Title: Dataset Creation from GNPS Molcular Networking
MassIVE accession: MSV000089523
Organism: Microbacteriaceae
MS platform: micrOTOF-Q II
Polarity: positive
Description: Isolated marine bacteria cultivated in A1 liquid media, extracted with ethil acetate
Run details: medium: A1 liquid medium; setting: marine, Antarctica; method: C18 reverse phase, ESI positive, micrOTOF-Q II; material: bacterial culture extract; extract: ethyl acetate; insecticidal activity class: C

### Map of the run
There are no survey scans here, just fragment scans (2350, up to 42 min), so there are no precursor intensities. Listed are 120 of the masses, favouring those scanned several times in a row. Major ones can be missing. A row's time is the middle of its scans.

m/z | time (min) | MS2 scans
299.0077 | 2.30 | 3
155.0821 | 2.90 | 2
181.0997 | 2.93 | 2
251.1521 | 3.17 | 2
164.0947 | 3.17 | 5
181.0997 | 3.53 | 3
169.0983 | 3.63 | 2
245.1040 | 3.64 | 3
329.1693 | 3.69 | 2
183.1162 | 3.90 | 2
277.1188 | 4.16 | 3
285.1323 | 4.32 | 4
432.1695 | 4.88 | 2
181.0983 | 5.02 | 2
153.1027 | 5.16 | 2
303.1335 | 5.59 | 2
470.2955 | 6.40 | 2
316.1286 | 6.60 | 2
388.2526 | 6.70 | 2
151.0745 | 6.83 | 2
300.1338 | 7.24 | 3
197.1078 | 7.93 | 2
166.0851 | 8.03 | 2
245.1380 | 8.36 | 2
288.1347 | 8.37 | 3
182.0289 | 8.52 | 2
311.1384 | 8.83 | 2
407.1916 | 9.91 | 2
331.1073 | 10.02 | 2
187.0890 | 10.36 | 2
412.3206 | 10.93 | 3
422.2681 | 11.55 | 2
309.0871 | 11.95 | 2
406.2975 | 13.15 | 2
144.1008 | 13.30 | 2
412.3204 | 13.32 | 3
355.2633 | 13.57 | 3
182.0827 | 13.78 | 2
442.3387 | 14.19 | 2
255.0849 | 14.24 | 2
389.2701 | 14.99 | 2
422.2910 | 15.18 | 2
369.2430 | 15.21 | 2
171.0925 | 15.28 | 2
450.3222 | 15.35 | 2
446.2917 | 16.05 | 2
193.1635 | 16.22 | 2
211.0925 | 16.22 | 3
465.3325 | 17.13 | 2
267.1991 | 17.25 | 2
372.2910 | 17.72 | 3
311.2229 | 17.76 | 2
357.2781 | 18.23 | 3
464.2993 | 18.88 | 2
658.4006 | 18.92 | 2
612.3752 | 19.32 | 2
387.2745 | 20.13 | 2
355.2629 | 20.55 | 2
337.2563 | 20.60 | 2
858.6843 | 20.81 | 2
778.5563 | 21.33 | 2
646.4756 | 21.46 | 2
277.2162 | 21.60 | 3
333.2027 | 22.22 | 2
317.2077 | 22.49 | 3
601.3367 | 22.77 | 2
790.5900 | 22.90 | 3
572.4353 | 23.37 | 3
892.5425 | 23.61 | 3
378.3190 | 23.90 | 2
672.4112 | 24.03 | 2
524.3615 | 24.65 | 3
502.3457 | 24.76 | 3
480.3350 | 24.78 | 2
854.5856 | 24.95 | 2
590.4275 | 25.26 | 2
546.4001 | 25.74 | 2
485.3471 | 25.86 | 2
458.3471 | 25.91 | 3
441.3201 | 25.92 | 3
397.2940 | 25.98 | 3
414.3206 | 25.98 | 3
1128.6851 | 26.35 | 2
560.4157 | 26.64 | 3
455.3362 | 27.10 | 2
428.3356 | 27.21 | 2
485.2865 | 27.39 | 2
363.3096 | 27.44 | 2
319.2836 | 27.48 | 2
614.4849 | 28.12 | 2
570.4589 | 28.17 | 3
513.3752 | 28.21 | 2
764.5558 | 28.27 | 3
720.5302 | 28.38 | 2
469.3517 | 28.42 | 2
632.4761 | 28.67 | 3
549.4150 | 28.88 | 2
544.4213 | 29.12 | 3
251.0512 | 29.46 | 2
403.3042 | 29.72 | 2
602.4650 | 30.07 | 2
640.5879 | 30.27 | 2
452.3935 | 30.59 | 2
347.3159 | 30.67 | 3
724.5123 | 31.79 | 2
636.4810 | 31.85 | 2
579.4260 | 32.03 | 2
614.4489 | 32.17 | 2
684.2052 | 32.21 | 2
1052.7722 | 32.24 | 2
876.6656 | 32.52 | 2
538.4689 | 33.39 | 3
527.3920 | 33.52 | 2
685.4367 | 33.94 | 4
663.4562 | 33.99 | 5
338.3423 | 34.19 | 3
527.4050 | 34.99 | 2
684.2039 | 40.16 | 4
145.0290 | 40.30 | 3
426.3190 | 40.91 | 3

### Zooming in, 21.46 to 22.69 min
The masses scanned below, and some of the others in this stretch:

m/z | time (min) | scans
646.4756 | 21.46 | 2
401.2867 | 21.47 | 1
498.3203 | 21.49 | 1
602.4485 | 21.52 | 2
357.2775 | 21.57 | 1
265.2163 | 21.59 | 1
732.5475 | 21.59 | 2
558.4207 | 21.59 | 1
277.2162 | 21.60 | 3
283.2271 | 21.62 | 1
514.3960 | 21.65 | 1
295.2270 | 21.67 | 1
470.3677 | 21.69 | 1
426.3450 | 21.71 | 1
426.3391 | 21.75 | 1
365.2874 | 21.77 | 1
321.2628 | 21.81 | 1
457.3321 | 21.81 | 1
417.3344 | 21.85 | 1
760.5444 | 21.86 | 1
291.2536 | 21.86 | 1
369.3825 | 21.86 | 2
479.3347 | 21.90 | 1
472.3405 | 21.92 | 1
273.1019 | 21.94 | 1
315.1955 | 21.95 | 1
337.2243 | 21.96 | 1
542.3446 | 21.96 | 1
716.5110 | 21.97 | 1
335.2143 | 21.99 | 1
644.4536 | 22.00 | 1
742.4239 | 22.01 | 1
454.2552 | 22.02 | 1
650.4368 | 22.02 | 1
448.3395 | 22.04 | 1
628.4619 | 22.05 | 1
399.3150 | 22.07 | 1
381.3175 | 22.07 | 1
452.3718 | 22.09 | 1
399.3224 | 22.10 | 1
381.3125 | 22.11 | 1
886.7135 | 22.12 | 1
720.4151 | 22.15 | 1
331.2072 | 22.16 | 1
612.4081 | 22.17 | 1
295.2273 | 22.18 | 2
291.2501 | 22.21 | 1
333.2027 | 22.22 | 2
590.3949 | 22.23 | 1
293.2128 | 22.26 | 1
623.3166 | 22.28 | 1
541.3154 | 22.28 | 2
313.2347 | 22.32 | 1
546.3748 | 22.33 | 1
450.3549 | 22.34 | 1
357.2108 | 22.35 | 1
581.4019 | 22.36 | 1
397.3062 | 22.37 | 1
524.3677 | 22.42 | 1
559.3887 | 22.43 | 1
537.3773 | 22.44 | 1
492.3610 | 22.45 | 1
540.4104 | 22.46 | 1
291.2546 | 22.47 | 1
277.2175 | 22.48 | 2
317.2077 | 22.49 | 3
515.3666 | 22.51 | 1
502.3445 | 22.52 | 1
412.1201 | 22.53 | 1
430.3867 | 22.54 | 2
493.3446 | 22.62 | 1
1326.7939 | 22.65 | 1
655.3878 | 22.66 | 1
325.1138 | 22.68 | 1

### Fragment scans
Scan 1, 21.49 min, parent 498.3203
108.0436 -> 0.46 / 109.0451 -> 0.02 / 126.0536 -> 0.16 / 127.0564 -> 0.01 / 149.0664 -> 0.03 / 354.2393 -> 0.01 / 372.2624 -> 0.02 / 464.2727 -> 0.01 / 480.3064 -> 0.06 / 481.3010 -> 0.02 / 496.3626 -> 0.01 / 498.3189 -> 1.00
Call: Best ion formula, uncertain: C28H45NNaO5+. Estimated probability 0.86.
Peaks: 498.3189: C28H45NNaO5+ (precursor) | 480.3064: C28H43NNaO4+ (H2O lost) | 126.0536: C6H8NO2+ | 108.0436: C6H6NO+

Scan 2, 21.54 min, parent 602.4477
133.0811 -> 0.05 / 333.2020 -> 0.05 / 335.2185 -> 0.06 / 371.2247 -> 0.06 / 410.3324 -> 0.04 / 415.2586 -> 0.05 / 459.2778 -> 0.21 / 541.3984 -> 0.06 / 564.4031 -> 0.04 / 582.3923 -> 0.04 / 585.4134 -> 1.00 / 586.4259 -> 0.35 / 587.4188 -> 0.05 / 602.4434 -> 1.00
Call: Best ion formula, uncertain: C29H64NO11+. This spectrum alone may not be enough to confirm it.

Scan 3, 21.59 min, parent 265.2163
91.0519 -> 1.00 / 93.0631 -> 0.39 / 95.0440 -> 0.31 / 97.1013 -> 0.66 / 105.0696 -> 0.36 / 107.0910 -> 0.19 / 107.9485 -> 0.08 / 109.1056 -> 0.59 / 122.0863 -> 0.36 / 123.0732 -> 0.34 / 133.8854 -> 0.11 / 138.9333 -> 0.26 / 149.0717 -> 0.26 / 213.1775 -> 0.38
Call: By mass alone: 105.0696 C8H9+, 97.1013 C7H13+. Formula: undetermined. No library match.

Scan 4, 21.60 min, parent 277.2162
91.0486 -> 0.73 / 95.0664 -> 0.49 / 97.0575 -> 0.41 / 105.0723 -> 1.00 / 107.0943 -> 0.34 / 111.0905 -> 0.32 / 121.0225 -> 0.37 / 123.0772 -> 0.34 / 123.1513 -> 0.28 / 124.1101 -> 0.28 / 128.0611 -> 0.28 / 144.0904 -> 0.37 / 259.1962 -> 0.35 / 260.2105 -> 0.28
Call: Formula: undetermined. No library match.

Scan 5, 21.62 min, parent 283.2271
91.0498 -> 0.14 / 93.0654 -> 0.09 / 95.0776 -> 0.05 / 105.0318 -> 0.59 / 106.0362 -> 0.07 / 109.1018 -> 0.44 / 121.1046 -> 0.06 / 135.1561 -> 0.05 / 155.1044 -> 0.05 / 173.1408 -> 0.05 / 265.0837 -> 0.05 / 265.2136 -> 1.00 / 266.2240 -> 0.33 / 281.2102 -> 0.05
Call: Best ion formula, uncertain: C17H31O3+. Estimated probability 0.79.
Peaks: 265.2136: C17H29O2+ (H2O lost)

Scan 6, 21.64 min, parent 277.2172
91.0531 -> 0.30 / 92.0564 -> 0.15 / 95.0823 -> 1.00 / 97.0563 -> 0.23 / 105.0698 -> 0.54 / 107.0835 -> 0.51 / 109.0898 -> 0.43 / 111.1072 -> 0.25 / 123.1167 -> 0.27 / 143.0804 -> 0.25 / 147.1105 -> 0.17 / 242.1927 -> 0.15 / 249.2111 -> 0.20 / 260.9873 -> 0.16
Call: By mass alone: 123.1167 C9H15+, 105.0698 C8H9+. Formula: undetermined. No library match.

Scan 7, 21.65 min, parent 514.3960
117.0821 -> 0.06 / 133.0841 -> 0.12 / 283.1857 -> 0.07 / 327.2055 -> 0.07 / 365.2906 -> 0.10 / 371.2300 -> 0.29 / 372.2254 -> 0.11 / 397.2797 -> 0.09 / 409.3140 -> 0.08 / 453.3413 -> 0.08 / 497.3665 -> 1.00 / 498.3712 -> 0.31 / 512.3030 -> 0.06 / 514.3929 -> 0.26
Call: Best ion formula, uncertain: C25H56NO9+. This spectrum alone may not be enough to confirm it. Estimated probability 0.51.
Peaks: 514.3929: C25H56NO9+ (precursor) | 497.3665: C25H53O9+ (NH3 lost) | 453.3413: C23H49O8+ (C2H7NO lost) | 409.3140: C21H45O7+

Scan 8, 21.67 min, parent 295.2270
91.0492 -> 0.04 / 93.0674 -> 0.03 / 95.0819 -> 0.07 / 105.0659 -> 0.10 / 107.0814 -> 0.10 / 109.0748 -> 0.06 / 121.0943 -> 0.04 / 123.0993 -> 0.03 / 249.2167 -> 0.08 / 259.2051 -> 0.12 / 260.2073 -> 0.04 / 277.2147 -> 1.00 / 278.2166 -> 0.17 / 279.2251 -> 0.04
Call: The ion is C18H31O3+. Estimated probability 1.00.
Peaks: 277.2147: C18H29O2+ (H2O lost) | 259.2051: C18H27O+ (2 H2O lost)

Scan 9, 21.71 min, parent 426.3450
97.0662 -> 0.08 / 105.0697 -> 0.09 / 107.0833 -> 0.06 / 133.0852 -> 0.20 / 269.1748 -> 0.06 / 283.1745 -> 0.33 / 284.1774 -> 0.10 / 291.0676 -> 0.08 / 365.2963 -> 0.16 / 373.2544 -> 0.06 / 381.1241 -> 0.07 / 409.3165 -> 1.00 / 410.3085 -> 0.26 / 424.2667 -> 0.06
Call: Precursor loses NH3 to 409.3165. By mass alone: 105.0697 C8H9+. Formula: undetermined. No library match.

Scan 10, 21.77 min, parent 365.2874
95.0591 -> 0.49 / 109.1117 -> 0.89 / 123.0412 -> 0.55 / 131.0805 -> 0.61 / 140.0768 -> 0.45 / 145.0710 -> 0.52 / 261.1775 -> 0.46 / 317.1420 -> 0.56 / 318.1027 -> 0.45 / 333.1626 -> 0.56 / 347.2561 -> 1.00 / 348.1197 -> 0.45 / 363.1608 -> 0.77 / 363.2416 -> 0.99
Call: By mass alone: 131.0805 C5H11N2O2+, 95.0591 C5H7N2+. Formula: undetermined. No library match.

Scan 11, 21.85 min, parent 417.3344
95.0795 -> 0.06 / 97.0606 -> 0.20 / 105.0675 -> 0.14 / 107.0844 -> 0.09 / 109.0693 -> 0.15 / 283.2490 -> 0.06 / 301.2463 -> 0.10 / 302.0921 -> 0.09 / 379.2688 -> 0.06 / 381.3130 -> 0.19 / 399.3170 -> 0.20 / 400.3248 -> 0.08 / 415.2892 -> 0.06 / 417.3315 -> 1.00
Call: By mass alone: 107.0844 C8H11+. Formula: undetermined. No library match.

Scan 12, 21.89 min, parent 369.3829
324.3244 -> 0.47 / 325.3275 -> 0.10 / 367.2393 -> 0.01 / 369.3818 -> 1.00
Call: [M+H]+ of C23H48N2O; probably Stearamidopropyl dimethylamine, CCCCCCCCCCCCCCCCCC(=O)NCCCN(C)C or a near isomer. Estimated probability 0.80.
Peaks: 369.3818: C23H49N2O+ (precursor) | 324.3244: C21H42NO+ (C2H7N lost)

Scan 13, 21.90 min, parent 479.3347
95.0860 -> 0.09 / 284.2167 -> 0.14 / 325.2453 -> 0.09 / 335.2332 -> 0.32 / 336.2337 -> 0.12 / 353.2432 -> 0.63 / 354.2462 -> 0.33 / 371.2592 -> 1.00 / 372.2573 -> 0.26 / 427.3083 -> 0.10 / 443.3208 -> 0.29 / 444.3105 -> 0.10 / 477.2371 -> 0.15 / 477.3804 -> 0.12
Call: Best ion formula, uncertain: C28H47O6+. This scan alone may not settle the call. Much of the strong signal is not assigned to this ion.

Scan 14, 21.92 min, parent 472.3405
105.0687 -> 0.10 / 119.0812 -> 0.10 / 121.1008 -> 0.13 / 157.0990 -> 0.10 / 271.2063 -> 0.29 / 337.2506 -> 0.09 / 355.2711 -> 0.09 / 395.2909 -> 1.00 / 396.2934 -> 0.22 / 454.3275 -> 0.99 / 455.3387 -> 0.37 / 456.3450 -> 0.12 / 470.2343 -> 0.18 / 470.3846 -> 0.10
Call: Precursor loses H2O to 454.3275. Candidate ion formulas, none certain: C29H46NO4+ 0.77. Assuming C29H46NO4+: fragments: 454.3275 C29H44NO3+, 395.2909 C27H39O2+, 337.2506 C24H33O+, 121.1008 C9H13+, 105.0687 C8H9+. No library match.

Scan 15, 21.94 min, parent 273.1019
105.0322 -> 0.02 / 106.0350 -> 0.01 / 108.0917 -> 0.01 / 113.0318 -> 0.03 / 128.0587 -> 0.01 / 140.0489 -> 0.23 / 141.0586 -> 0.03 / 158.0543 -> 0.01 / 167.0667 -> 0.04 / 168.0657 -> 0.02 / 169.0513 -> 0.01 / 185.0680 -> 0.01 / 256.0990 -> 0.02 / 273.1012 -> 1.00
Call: Precursor loses C5H8O4 to 141.0586. Candidate ion formulas, none certain: C18H13N2O+ 0.36. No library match.

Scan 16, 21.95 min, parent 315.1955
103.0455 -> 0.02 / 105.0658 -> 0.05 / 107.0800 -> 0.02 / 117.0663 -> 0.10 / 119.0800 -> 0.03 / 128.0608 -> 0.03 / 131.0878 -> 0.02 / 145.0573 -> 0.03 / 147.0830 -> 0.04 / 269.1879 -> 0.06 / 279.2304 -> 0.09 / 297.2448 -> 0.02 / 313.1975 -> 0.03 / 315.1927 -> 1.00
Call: Best ion formula, uncertain: C20H27O3+.

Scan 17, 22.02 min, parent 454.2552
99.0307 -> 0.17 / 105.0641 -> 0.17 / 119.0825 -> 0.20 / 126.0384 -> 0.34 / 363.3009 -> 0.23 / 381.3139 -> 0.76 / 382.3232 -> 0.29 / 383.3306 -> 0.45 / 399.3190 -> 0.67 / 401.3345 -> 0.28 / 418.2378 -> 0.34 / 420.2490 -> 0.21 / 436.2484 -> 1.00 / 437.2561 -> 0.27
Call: Formula: undetermined. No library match.

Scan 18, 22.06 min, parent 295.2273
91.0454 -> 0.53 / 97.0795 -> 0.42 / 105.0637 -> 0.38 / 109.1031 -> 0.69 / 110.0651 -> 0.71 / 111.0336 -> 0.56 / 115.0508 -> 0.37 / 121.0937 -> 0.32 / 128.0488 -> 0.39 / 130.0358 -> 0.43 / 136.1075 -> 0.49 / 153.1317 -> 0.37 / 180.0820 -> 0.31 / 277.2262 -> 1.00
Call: Formula: undetermined. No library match.

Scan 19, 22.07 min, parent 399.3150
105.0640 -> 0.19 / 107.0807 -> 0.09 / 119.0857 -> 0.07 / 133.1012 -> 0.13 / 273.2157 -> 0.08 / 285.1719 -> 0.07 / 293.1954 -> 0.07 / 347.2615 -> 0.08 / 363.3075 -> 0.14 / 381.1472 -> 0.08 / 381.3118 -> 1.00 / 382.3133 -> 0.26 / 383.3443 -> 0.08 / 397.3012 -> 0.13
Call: By mass alone: 133.1012 C10H13+, 119.0857 C9H11+, 107.0807 C3H11N2O2+. Formula: undetermined. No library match.

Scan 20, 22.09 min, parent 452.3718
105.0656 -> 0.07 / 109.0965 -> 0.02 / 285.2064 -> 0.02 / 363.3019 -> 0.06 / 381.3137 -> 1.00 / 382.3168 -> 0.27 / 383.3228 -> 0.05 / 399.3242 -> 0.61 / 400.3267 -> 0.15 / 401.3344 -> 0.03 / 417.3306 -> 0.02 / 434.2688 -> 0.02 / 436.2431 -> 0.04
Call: Best ion formula, uncertain: C27H50NO4+. Estimated probability 0.66.
Structure candidates for C27H46O4 [M+NH4]+, most likely first: 7alpha,12alpha,24-trihydroxy-5beta-cholestan-3-one, CC(C)C(O)CCC(C)C1CCC2C3C(O)CC4CC(=O)CCC4(C)C3CC(O)C12C (0.04) | 5alpha-Cholest-25-ene-3alpha,7alpha,12alpha,26-tetrol, CC(=CO)CCCC(C)C1CCC2C3C(O)CC4CC(O)CCC4(C)C3CC(O)C12C (0.04) | 3alpha,12alpha,25-Trihydroxy-5beta-cholestan-7-one, CC(CCCC(C)(C)O)C1CCC2C3C(=O)CC4CC(O)CCC4(C)C3CC(O)C12C (0.03) | none of these (0.89)
Peaks: 399.3242: C27H43O2+ (2 H2O + NH3 lost) | 381.3137: C27H41O+ | 363.3019: C27H39+

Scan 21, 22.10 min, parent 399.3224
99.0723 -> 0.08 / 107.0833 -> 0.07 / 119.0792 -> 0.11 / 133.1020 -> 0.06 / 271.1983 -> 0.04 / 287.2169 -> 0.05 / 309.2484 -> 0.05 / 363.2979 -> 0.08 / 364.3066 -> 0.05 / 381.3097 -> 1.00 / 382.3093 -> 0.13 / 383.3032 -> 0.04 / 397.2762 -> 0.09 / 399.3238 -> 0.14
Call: Likely formula C22H42N2O4 ([M+H]+, ion C22H43N2O4+). Estimated probability 0.74.
Peaks: 399.3238: C22H43N2O4+ (precursor) | 381.3097: C22H41N2O3+ (H2O lost) | 363.2979: C22H39N2O2+ (2 H2O lost)

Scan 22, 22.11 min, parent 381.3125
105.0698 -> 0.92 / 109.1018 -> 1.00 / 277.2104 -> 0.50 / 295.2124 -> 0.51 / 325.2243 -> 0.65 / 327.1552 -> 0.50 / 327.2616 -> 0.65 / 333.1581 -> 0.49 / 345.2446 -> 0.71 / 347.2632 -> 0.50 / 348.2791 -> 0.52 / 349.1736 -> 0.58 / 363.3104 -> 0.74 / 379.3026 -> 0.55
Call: Best ion formula, uncertain: C22H41N2O3+. Another ion of the same compound would help confirm this. Much of the strong signal is not assigned to this ion.

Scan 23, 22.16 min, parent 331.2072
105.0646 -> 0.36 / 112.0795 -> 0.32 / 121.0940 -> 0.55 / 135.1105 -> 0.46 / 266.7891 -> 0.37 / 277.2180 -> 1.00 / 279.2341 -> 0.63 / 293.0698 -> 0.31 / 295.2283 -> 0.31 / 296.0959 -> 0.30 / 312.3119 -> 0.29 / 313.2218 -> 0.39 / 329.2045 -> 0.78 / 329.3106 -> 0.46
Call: Precursor loses HCl to 295.2283. By mass alone: 105.0646 C3H9N2O2+. Formula: undetermined. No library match.

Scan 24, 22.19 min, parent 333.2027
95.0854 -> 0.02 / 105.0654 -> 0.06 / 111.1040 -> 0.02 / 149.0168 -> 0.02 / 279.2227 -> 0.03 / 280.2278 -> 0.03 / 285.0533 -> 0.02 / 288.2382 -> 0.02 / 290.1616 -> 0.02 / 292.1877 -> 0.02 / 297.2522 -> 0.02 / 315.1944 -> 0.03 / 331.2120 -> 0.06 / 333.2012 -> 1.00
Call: By mass alone: 105.0654 C3H9N2O2+, 95.0854 C7H11+. Formula: undetermined. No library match.

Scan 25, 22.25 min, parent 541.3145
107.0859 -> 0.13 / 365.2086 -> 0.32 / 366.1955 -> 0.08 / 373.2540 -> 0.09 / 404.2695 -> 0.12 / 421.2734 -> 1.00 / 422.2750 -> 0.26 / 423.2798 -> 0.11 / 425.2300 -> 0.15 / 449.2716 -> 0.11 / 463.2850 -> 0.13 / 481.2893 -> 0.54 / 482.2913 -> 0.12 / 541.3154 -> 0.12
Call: Likely formula C30H46O7 ([M+Na]+, ion C30H46NaO7+). Estimated probability 0.89. Class: Steroids and steroid derivatives.
Structure candidates for C30H46O7 [M+Na]+, most likely first: COC(=O)CCC(C)C1CCC2C3C(OC(C)=O)CC4CC(=O)C(C)CC4(C)C3CC(OC(C)=O)C12C (0.38) | none of these (0.62)
Peaks: 541.3154: C30H46NaO7+ (precursor) | 481.2893: C28H42NaO5+ (C2H4O2 lost) | 425.2300: C24H34NaO5+ | 421.2734: C28H37O3+ | 404.2695: C28H36O2+• | 373.2540: C18H38NaO6+ | 365.2086: C22H30NaO3+ | 107.0859: C8H11+

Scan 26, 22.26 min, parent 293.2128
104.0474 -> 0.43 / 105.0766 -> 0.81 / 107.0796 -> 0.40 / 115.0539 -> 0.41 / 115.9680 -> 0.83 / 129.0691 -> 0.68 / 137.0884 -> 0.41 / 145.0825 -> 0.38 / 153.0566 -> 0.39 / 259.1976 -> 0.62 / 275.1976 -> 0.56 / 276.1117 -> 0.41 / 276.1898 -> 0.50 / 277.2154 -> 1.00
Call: Formula: undetermined. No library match.

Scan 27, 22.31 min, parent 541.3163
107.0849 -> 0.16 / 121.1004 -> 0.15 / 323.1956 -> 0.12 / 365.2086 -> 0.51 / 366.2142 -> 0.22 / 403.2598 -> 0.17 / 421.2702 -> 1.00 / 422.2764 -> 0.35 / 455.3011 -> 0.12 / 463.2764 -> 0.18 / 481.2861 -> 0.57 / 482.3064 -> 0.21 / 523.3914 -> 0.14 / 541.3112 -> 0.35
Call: Likely formula C30H46O7 ([M+Na]+, ion C30H46NaO7+). This scan alone may not settle the call. Estimated probability 0.77.
Structure candidates for C30H46O7 [M+Na]+, most likely first: COC(=O)CCC(C)C1CCC2C3C(OC(C)=O)CC4CC(=O)C(C)CC4(C)C3CC(OC(C)=O)C12C (0.31) | none of these (0.69)
Peaks: 541.3112: C30H46NaO7+ (precursor) | 365.2086: C22H30NaO3+ | 323.1956: C20H28NaO2+ | 121.1004: C9H13+ | 107.0849: C8H11+

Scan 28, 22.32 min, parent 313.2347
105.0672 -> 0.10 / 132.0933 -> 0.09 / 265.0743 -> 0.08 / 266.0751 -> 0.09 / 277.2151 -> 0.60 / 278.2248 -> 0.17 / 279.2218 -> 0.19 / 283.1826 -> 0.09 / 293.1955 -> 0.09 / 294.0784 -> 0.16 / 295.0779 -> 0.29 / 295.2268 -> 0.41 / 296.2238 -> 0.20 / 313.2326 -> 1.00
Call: Formula: undetermined. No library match.

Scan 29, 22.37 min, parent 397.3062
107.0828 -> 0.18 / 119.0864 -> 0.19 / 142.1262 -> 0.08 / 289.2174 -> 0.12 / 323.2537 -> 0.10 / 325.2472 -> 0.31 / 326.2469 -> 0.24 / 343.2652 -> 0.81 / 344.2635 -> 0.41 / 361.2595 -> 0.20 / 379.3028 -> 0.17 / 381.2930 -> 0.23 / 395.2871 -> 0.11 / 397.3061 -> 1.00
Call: Formula: undetermined. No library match.

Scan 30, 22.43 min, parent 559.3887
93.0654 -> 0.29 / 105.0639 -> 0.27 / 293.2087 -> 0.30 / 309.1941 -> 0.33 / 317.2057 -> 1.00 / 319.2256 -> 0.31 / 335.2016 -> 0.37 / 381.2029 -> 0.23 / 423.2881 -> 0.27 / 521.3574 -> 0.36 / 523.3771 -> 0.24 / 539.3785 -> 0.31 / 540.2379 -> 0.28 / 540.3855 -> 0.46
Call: Precursor loses HF to 539.3785. Formula: undetermined. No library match.

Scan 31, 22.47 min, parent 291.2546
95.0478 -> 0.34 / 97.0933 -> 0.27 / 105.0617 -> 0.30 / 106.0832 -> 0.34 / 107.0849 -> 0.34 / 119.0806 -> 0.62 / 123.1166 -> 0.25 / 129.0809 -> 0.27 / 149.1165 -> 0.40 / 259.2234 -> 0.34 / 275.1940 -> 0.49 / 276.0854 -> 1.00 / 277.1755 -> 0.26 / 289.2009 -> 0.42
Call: Formula: undetermined. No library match.

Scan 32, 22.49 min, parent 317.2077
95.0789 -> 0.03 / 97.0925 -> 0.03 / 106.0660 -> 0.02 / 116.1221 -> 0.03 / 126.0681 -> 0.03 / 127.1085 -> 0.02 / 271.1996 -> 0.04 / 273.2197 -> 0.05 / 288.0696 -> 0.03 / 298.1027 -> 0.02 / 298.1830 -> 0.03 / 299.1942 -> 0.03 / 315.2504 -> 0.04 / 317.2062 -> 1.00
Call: Precursor loses H2O to 299.1942, CH2O2 to 271.1996. Formula: undetermined. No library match.

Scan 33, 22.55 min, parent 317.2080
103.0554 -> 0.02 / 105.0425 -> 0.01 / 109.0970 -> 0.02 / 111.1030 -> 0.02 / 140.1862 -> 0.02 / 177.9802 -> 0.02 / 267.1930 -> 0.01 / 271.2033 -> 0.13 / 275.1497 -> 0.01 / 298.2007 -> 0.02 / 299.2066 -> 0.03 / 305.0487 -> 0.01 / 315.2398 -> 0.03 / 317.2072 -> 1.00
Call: Best ion formula, uncertain: C18H30NaO3+. This spectrum alone may not be enough to confirm it.

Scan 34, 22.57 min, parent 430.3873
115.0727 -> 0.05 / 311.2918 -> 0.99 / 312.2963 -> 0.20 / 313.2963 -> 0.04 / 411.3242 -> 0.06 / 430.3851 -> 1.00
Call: Tentatively bis(2-hydroxyethyl)-methyl-(2-octadecanoyloxyethyl)azanium, CCCCCCCCCCCCCCCCCC(=O)OCC[N+](C)(CCO)CCO or a related isomer (C25H52NO4, [M]+). Estimated probability 0.62.
Peaks: 430.3851: C25H52NO4+ (precursor) | 311.2918: C20H39O2+

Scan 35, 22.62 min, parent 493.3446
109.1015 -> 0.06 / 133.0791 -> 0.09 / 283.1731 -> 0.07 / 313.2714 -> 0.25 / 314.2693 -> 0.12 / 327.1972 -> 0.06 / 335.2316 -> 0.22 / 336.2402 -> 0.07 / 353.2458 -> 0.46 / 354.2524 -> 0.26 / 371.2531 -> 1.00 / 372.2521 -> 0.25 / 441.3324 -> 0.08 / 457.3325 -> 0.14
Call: By mass alone: 109.1015 C8H13+. Formula: undetermined. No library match.

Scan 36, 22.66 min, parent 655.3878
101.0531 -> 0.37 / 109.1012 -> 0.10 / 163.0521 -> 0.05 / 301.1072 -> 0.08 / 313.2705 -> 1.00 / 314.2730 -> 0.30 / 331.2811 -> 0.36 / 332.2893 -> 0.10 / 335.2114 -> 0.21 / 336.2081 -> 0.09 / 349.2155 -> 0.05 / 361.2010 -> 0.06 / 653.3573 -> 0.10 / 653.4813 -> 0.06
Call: Precursor loses C12H20O10 to 331.2811. By mass alone: 109.1012 C8H13+. Formula: undetermined. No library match.

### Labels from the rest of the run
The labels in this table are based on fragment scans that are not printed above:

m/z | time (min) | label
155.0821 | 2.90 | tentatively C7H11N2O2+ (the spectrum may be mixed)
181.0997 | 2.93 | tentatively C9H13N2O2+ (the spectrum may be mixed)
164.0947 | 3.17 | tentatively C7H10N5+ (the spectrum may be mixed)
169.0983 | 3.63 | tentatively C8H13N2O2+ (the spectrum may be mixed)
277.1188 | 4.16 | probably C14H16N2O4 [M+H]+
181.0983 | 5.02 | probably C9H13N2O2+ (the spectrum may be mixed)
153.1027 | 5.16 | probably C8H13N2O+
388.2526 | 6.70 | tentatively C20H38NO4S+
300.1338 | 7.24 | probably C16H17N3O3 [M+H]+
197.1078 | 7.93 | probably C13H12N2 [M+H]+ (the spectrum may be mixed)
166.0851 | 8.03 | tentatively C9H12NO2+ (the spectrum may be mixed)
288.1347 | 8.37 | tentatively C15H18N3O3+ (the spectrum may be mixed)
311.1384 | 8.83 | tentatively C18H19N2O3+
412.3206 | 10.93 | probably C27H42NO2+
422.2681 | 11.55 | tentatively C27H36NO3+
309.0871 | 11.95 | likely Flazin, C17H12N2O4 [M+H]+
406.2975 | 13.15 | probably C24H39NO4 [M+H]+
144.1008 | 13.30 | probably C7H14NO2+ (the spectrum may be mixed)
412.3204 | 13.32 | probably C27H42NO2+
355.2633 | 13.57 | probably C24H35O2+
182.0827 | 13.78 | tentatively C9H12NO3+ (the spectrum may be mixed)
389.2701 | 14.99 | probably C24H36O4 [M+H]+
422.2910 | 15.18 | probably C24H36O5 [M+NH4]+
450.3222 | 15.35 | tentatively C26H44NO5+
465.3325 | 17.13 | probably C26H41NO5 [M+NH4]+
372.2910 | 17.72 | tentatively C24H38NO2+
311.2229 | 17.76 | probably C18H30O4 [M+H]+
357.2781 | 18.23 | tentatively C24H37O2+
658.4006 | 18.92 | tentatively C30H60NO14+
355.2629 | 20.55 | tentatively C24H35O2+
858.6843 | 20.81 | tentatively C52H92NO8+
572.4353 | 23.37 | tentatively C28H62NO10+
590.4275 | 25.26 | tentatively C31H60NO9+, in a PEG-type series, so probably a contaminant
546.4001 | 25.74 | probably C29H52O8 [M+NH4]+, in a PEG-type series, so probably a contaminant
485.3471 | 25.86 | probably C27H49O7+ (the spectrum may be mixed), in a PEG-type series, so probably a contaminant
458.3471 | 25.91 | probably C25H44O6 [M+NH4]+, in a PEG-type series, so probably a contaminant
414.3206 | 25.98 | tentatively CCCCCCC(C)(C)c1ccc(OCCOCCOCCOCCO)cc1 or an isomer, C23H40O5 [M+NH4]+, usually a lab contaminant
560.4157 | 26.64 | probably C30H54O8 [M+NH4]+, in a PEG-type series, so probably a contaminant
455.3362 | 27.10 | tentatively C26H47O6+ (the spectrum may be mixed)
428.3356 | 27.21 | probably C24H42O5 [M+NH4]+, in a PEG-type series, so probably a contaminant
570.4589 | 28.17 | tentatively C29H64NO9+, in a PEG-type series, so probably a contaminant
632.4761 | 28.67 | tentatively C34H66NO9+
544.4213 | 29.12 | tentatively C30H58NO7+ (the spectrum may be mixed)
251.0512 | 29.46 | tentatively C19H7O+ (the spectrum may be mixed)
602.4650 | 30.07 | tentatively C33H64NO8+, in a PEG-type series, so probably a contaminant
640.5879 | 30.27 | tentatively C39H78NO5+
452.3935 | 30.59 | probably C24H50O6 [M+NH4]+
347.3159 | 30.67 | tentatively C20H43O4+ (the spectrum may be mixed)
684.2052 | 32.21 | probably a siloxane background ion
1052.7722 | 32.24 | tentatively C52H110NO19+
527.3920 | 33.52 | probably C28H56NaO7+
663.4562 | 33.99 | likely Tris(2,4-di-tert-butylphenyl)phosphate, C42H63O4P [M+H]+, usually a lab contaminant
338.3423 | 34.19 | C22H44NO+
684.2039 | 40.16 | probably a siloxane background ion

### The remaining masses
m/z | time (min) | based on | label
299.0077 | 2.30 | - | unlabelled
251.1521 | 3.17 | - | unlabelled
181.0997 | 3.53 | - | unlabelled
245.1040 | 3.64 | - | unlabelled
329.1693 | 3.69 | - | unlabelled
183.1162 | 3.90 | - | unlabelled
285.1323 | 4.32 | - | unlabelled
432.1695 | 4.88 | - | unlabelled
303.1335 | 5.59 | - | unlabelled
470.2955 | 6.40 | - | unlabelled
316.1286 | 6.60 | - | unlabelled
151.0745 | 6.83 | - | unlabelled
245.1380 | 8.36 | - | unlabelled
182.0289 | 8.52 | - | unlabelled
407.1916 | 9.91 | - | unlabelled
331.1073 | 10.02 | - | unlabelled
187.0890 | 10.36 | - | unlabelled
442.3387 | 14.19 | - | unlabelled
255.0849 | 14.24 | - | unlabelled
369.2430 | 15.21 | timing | probably [M+H-2H2O]+ of the molecule that gives 422.2910 (C24H36O5)
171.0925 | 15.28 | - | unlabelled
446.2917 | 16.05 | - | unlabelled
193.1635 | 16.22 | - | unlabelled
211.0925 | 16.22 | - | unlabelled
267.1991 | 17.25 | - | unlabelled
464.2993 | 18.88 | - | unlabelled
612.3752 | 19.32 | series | probably an ethoxylated polymer, one of a series with steps of C2H4O
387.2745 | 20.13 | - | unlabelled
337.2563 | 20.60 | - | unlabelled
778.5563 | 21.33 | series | probably an ethoxylated polymer, one of a series with steps of C2H4O
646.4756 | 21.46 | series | probably an ethoxylated polymer, one of a series with steps of C2H4O
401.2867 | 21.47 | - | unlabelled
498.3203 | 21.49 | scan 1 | tentatively C28H45NNaO5+
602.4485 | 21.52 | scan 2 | tentatively C29H64NO11+, in a PEG-type series, so probably a contaminant
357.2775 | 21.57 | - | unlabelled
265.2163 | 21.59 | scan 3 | unlabelled
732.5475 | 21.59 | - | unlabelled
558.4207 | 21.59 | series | probably an ethoxylated polymer, one of a series with steps of C2H4O
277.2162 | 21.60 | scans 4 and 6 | unlabelled
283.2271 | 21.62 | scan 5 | tentatively C17H31O3+
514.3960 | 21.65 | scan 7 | tentatively C25H56NO9+, in a PEG-type series, so probably a contaminant
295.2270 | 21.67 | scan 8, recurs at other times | C18H31O3+ (perhaps background, or a peak's tail)
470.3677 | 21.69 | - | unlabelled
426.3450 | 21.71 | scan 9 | unlabelled
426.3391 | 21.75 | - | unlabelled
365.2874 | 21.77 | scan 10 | unlabelled
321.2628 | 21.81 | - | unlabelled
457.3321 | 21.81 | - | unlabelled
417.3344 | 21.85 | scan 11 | unlabelled
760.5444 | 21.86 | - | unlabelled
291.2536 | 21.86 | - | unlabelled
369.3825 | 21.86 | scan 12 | likely Stearamidopropyl dimethylamine or an isomer, C23H48N2O [M+H]+, usually a lab contaminant
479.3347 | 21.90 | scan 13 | tentatively C28H47O6+ (the spectrum may be mixed)
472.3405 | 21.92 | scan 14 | unlabelled
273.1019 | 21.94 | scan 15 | unlabelled
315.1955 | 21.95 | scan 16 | tentatively C20H27O3+
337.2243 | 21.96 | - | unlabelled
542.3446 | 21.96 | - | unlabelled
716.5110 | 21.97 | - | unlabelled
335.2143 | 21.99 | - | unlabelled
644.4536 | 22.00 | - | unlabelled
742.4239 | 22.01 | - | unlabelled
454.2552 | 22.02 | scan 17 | unlabelled
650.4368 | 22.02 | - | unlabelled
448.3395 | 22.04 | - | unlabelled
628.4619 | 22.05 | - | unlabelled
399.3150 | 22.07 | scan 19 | unlabelled
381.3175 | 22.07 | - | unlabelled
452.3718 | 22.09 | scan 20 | tentatively C27H50NO4+
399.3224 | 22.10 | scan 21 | probably C22H42N2O4 [M+H]+
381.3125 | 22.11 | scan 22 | tentatively C22H41N2O3+ (the spectrum may be mixed)
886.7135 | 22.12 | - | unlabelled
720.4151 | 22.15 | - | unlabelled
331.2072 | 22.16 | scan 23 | unlabelled
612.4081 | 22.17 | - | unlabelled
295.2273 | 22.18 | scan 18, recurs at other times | unlabelled (perhaps background, or a peak's tail)
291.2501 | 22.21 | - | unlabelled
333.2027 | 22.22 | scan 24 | unlabelled
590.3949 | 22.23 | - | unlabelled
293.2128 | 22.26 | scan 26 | unlabelled
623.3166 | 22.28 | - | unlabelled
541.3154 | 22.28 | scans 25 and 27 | probably C30H46O7 [M+Na]+
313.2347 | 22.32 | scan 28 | unlabelled
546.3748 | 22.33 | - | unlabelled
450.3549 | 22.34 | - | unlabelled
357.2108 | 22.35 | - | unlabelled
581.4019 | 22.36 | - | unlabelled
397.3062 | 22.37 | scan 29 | unlabelled
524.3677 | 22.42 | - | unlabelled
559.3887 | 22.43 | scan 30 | unlabelled
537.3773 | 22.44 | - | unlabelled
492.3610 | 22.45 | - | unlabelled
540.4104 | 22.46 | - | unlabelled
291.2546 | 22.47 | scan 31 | unlabelled
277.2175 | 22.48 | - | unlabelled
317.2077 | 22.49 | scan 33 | tentatively C18H30NaO3+
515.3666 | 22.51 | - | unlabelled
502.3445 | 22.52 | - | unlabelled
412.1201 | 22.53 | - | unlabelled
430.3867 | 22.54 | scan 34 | tentatively bis(2-hydroxyethyl)-methyl-(2-octadecanoyloxyethyl)azanium or an isomer, C25H52NO4 [M]+, usually a lab contaminant
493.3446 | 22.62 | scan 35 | unlabelled
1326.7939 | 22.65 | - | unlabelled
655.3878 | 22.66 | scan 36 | unlabelled
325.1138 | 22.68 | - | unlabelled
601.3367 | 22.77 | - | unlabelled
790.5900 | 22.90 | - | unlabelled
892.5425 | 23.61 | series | probably an ethoxylated polymer, one of a series with steps of C2H4O
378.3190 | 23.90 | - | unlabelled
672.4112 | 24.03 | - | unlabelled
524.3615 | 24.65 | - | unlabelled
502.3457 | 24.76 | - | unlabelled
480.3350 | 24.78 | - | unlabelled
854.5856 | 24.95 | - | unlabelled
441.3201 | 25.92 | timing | probably [M+H]+ of the molecule that gives 458.3471 (C25H44O6), in a PEG-type series, so probably a contaminant
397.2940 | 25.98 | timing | probably [M+H]+ of the molecule that gives 414.3206 (tentatively CCCCCCC(C)(C)c1ccc(OCCOCCOCCOCCO)cc1 or an isomer), usually a lab contaminant
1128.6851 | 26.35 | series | probably an ethoxylated polymer, one of a series with steps of C2H4O
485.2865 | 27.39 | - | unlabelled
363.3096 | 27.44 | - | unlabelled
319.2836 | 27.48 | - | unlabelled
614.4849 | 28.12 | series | probably an ethoxylated polymer, one of a series with steps of C2H4O
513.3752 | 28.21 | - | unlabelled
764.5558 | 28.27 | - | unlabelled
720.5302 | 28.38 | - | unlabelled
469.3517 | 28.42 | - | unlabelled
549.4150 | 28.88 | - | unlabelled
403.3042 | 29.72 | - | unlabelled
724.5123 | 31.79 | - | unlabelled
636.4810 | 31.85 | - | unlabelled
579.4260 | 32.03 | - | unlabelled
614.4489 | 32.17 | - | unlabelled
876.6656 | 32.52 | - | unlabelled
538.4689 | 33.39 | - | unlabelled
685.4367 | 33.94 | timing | probably [M+Na]+ of the molecule that gives 663.4562 (likely Tris(2,4-di-tert-butylphenyl)phosphate), usually a lab contaminant
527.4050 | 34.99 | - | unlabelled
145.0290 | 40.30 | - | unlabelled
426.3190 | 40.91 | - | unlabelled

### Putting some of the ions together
- At 15.18 min, 2 masses probably come from one molecule, C24H36O5: 422.2910 [M+NH4]+ and 369.2430 [M+H-2H2O]+.
- At 25.91 min, 2 masses probably come from one molecule, C25H44O6, in a PEG-type series, so probably a contaminant: 458.3471 [M+NH4]+ and 441.3201 [M+H]+.
- At 25.98 min, 2 masses probably come from one molecule, tentatively CCCCCCC(C)(C)c1ccc(OCCOCCOCCOCCO)cc1 or an isomer (C23H40O5), usually a lab contaminant: 414.3206 [M+NH4]+ and 397.2940 [M+H]+.
- At 33.99 min, 2 masses probably come from one molecule, likely Tris(2,4-di-tert-butylphenyl)phosphate (C42H63O4P), usually a lab contaminant: 663.4562 [M+H]+ and 685.4367 [M+Na]+.